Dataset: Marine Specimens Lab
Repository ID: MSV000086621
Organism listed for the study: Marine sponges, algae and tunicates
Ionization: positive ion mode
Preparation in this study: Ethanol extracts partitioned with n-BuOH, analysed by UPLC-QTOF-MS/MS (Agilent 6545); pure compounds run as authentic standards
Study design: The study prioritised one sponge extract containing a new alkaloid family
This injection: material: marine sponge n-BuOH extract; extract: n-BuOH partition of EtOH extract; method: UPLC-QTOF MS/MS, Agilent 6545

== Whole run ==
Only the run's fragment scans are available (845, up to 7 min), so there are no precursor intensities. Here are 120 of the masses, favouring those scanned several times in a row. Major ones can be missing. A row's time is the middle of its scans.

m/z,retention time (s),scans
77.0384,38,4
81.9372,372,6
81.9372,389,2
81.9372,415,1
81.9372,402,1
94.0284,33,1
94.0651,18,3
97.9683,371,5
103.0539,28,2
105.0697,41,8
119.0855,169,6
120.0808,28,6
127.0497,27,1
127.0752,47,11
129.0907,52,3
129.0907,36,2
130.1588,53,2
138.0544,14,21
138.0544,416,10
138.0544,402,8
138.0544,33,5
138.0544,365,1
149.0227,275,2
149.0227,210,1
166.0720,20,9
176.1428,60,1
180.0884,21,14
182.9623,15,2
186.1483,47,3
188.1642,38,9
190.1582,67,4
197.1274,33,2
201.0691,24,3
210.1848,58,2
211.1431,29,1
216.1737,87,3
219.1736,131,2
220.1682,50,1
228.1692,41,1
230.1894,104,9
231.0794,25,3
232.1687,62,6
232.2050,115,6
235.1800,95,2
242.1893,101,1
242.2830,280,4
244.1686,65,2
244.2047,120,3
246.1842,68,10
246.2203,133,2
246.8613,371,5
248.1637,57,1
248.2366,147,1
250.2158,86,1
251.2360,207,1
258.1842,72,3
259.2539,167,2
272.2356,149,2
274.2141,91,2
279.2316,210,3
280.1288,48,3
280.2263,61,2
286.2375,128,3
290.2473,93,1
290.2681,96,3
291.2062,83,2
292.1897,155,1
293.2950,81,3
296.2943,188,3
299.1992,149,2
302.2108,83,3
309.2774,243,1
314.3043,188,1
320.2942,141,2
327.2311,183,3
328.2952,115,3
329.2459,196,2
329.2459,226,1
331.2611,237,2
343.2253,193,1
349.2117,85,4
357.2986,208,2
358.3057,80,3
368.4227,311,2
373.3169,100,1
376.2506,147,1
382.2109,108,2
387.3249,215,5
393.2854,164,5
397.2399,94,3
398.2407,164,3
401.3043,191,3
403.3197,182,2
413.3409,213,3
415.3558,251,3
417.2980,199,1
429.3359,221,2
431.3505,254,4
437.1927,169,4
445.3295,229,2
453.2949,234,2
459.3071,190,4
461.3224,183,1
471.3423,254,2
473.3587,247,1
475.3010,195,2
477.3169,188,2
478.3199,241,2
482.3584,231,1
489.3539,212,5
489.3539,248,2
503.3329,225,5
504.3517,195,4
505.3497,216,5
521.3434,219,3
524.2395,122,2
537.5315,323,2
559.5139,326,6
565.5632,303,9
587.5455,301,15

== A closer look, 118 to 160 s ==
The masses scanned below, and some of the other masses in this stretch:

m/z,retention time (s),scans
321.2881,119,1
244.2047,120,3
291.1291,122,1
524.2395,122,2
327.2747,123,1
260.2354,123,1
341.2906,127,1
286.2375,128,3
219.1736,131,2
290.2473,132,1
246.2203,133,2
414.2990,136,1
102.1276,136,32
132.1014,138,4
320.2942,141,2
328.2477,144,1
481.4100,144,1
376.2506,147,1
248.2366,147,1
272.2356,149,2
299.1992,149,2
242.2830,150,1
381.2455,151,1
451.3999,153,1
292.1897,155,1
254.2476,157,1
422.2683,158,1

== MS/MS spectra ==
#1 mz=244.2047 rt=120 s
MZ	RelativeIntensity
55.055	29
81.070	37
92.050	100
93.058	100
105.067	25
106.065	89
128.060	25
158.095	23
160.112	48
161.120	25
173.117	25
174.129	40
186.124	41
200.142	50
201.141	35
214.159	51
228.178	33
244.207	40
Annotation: Tentative composition C17H26N+. Confidence 0.83.
Peak assignments:
- 55.055: C4H7+
- 81.070: C6H9+
- 92.050: C6H6N+
- 106.065: C7H8N+
- 158.095: C11H12N+ (loss of C6H14)
- 160.112: C11H14N+ (loss of C6H12)
- 174.129: C12H16N+ (loss of C5H10)
- 200.142: C14H18N+ (loss of C3H8)
- 214.159: C15H20N+ (loss of C2H6)
- 244.207: C17H26N+ precursor

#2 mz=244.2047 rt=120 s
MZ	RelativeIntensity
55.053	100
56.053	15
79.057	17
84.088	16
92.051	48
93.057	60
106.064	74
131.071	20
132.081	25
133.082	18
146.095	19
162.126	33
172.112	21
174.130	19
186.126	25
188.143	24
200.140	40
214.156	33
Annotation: Tentative composition C17H26N+. Confidence 0.83.
Peak assignments:
- 55.053: C4H7+
- 106.064: C7H8N+
- 132.081: C9H10N+
- 172.112: C12H14N+ (loss of C5H12)
- 186.126: C13H16N+ (loss of C4H10)
- 188.143: C13H18N+ (loss of C4H8)

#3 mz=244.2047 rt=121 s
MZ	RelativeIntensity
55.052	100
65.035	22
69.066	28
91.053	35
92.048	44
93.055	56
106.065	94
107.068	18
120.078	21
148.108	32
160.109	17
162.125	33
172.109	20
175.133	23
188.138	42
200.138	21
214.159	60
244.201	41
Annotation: Tentative composition C17H26N+. A better scan would help confirm this. Some main peaks are unassigned, so the spectrum may be mixed.

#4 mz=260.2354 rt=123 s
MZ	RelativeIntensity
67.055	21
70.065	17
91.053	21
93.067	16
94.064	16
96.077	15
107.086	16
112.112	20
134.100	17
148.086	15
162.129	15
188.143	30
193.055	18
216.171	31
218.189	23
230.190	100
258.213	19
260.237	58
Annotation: Mass differences fit C3H6 to 218.189. Fragments with one fitting formula: 112.112 C7H14N+, 70.065 C4H8N+, 67.055 C5H7+. Often a marker: 70.065 (proline immonium); isomers are possible.

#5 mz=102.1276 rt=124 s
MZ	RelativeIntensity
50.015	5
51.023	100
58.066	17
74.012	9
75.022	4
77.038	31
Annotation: Ion C6H16N+, likely [M+H]+ of C6H15N; structure open.

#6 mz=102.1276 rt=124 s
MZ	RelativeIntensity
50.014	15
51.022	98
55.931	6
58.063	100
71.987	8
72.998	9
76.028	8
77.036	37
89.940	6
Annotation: The ion is C6H16N+. A better scan would help confirm this. Some main peaks are unassigned, so the spectrum may be mixed.

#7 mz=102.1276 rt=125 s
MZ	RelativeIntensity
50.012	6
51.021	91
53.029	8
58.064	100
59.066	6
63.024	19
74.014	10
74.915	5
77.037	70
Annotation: The ion is C6H16N+. A better scan would help confirm this. Some main peaks are unassigned, so the spectrum may be mixed.

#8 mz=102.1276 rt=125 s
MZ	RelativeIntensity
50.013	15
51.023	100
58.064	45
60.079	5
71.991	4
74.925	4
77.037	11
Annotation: Ion C6H16N+, likely [M+H]+ of C6H15N; structure open.

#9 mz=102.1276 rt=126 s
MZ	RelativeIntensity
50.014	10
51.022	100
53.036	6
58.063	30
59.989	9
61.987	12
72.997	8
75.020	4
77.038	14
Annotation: The ion is C6H16N+. A better scan would help confirm this.

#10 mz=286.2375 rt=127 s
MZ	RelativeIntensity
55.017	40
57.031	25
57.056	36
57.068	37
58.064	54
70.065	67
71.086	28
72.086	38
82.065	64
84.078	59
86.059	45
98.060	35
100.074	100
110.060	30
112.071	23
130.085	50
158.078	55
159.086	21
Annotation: Ion C16H32NO3+, likely [M+H]+ of C16H31NO3; structure open. Confidence 0.71.
Peak assignments:
- 55.017: C3H3O+
- 58.064: C3H8N+
- 70.065: C4H8N+
- 71.086: C5H11+
- 82.065: C5H8N+
- 86.059: C4H8NO+
- 98.060: C5H8NO+
- 110.060: C6H8NO+
- 130.085: C6H12NO2+

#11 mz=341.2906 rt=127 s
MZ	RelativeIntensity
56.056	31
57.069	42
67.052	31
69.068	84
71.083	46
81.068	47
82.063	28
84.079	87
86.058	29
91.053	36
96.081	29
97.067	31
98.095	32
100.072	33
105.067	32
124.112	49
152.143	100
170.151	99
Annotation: Fragments with one fitting formula: 152.143 C10H18N+, 98.095 C6H12N+, 96.081 C6H10N+, 57.069 C4H9+.

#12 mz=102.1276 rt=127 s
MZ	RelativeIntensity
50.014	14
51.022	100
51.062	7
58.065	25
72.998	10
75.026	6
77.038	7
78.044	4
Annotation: Ion C6H16N+, likely [M+H]+ of C6H15N; structure open.

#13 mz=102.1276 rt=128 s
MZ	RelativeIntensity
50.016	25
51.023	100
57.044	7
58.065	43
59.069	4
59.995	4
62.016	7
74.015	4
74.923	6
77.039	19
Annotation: Ion C6H16N+, likely [M+H]+ of C6H15N; structure open.

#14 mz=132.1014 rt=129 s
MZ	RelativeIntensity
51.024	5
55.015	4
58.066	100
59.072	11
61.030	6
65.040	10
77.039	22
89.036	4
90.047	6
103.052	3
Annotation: Ion C6H14NO2+, likely [M+H]+ of C6H13NO2; structure open. Confidence 0.72.
Peak assignments:
- 51.024: C4H3+
- 58.066: C3H8N+ (loss of C3H6O2)
- 61.030: C2H5O2+ (loss of C4H9N)
- 65.040: C5H5+
Possible structures (probability):
- Alanine betaine, CC(C(=O)[O-])[N+](C)(C)C as [M+H]+ (32%)
- (2-methoxy-2-oxoethyl)-trimethylazanium, COC(=O)C[N+](C)(C)C as [M]+ (7%)
- Beta-alanine betaine, C[N+](C)(C)CCC(=O)[O-] as [M+H]+ (4%)
- (3-hydroxy-2-oxopropyl)-trimethylazanium, C[N+](C)(C)CC(=O)CO as [M]+ (4%)
- not listed (53%)

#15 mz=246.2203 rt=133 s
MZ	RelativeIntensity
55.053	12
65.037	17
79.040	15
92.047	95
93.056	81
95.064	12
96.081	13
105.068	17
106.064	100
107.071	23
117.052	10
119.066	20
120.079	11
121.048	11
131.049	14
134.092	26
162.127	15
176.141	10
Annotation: Ion C17H28N+, likely [M+H]+ of C17H27N; structure open.

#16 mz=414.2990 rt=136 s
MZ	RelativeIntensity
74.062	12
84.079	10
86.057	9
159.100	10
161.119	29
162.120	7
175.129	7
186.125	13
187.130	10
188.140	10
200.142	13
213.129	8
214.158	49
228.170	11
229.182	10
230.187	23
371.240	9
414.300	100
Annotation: Ranked ion formulas (unconfirmed): C26H40NO3+, score 0.65. If right, neutral C26H39NO3, [M+H]+. Assuming C26H40NO3+: fragment formulas: 214.158 C15H20N+, 213.129 C15H17O+, 200.142 C14H18N+, 159.100 C8H15O3+.

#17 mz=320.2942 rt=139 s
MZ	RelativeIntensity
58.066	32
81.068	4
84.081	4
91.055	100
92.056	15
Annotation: Ion C21H38NO+, likely [M]+ of C21H38NO; structure open. Confidence 0.92. Class: Benzene and substituted derivatives.
Peak assignments:
- 58.066: C3H8N+
- 91.055: C7H7+

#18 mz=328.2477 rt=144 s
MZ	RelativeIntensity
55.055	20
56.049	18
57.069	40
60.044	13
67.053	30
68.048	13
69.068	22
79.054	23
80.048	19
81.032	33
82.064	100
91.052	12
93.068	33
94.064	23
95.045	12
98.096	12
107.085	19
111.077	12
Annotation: Tentative composition C18H34NO4+. Confidence 0.82.
Peak assignments:
- 55.055: C4H7+
- 56.049: C3H6N+
- 57.069: C4H9+
- 60.044: C2H6NO+
- 67.053: C5H7+
- 68.048: C4H6N+
- 79.054: C6H7+
- 81.032: C5H5O+
- 82.064: C5H8N+
- 94.064: C6H8N+
- 98.096: C6H12N+
- 107.085: C8H11+

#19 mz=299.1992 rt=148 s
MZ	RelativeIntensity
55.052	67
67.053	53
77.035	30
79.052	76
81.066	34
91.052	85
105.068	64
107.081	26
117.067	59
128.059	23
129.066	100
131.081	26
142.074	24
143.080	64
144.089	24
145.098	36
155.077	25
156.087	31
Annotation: The ion is C20H27O2+. Some main peaks are unassigned, so the spectrum may be mixed.

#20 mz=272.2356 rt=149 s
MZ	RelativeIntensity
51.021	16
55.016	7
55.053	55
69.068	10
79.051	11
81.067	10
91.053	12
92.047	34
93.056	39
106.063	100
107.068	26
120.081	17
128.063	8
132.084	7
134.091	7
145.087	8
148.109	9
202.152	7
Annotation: Fragments with one fitting formula: 120.081 C8H10N+, 55.053 C4H7+. Often a marker: 120.081 (phenylalanine immonium); isomers are possible.

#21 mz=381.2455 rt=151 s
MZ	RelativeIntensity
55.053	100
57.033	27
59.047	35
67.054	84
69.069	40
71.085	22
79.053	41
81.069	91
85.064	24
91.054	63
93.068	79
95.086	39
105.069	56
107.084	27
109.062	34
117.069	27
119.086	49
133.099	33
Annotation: Fragments with one fitting formula: 119.086 C9H11+, 95.086 C7H11+, 91.054 C7H7+, 71.085 C5H11+, 69.069 C5H9+, 57.033 C3H5O+, 55.053 C4H7+. Often a marker: 91.054 (benzyl or tropylium); isomers are possible.

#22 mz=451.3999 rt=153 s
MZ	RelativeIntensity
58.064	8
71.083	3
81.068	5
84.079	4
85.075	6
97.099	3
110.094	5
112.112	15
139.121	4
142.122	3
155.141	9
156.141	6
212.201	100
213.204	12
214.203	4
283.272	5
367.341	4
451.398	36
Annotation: Tentative composition C29H52N2Na+. Another ion of the same compound would help confirm this. Some main peaks are unassigned, so the spectrum may be mixed.

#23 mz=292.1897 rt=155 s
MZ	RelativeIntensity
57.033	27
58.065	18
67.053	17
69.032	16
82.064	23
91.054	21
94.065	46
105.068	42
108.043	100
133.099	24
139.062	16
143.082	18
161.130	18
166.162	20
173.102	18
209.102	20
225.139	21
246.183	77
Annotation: Ion C17H26NO3+, likely [M+H]+ of C17H25NO3; structure open. Confidence 0.90.
Peak assignments:
- 57.033: C3H5O+
- 58.065: C3H8N+
- 67.053: C5H7+
- 69.032: C4H5O+
- 82.064: C5H8N+
- 91.054: C7H7+
- 94.065: C6H8N+
- 108.043: C6H6NO+
- 246.183: C16H24NO+ (loss of CH2O2)

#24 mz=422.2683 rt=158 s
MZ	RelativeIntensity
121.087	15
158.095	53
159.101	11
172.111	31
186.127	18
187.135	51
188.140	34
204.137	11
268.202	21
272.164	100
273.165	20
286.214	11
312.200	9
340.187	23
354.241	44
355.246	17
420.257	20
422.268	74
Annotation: Ranked ion formulas (unconfirmed): C24H40NO3S+, score 0.18.

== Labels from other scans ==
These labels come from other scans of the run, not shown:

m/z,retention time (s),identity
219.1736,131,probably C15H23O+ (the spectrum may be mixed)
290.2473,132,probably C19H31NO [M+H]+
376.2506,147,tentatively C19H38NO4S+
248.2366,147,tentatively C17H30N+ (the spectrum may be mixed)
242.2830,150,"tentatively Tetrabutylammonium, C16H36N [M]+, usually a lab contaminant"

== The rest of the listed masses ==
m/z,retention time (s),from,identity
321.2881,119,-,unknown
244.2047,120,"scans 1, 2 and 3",tentatively C17H26N+
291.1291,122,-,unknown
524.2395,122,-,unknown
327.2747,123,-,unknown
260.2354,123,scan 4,unknown
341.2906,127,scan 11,unknown
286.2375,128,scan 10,probably C16H31NO3 [M+H]+
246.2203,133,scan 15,probably C17H27N [M+H]+
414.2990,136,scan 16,unknown
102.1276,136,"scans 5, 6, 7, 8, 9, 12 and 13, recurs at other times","probably C6H15N [M+H]+ (perhaps background, or a peak's tail)"
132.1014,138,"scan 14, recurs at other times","probably C6H13NO2 [M+H]+ (perhaps background, or a peak's tail)"
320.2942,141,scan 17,probably C21H38NO [M]+
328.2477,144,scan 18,tentatively C18H34NO4+
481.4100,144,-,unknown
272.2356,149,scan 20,unknown
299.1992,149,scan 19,probably C20H27O2+ (the spectrum may be mixed)
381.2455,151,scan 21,unknown
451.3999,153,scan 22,tentatively C29H52N2Na+ (the spectrum may be mixed)
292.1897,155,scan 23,probably C17H25NO3 [M+H]+
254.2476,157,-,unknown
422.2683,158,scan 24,unknown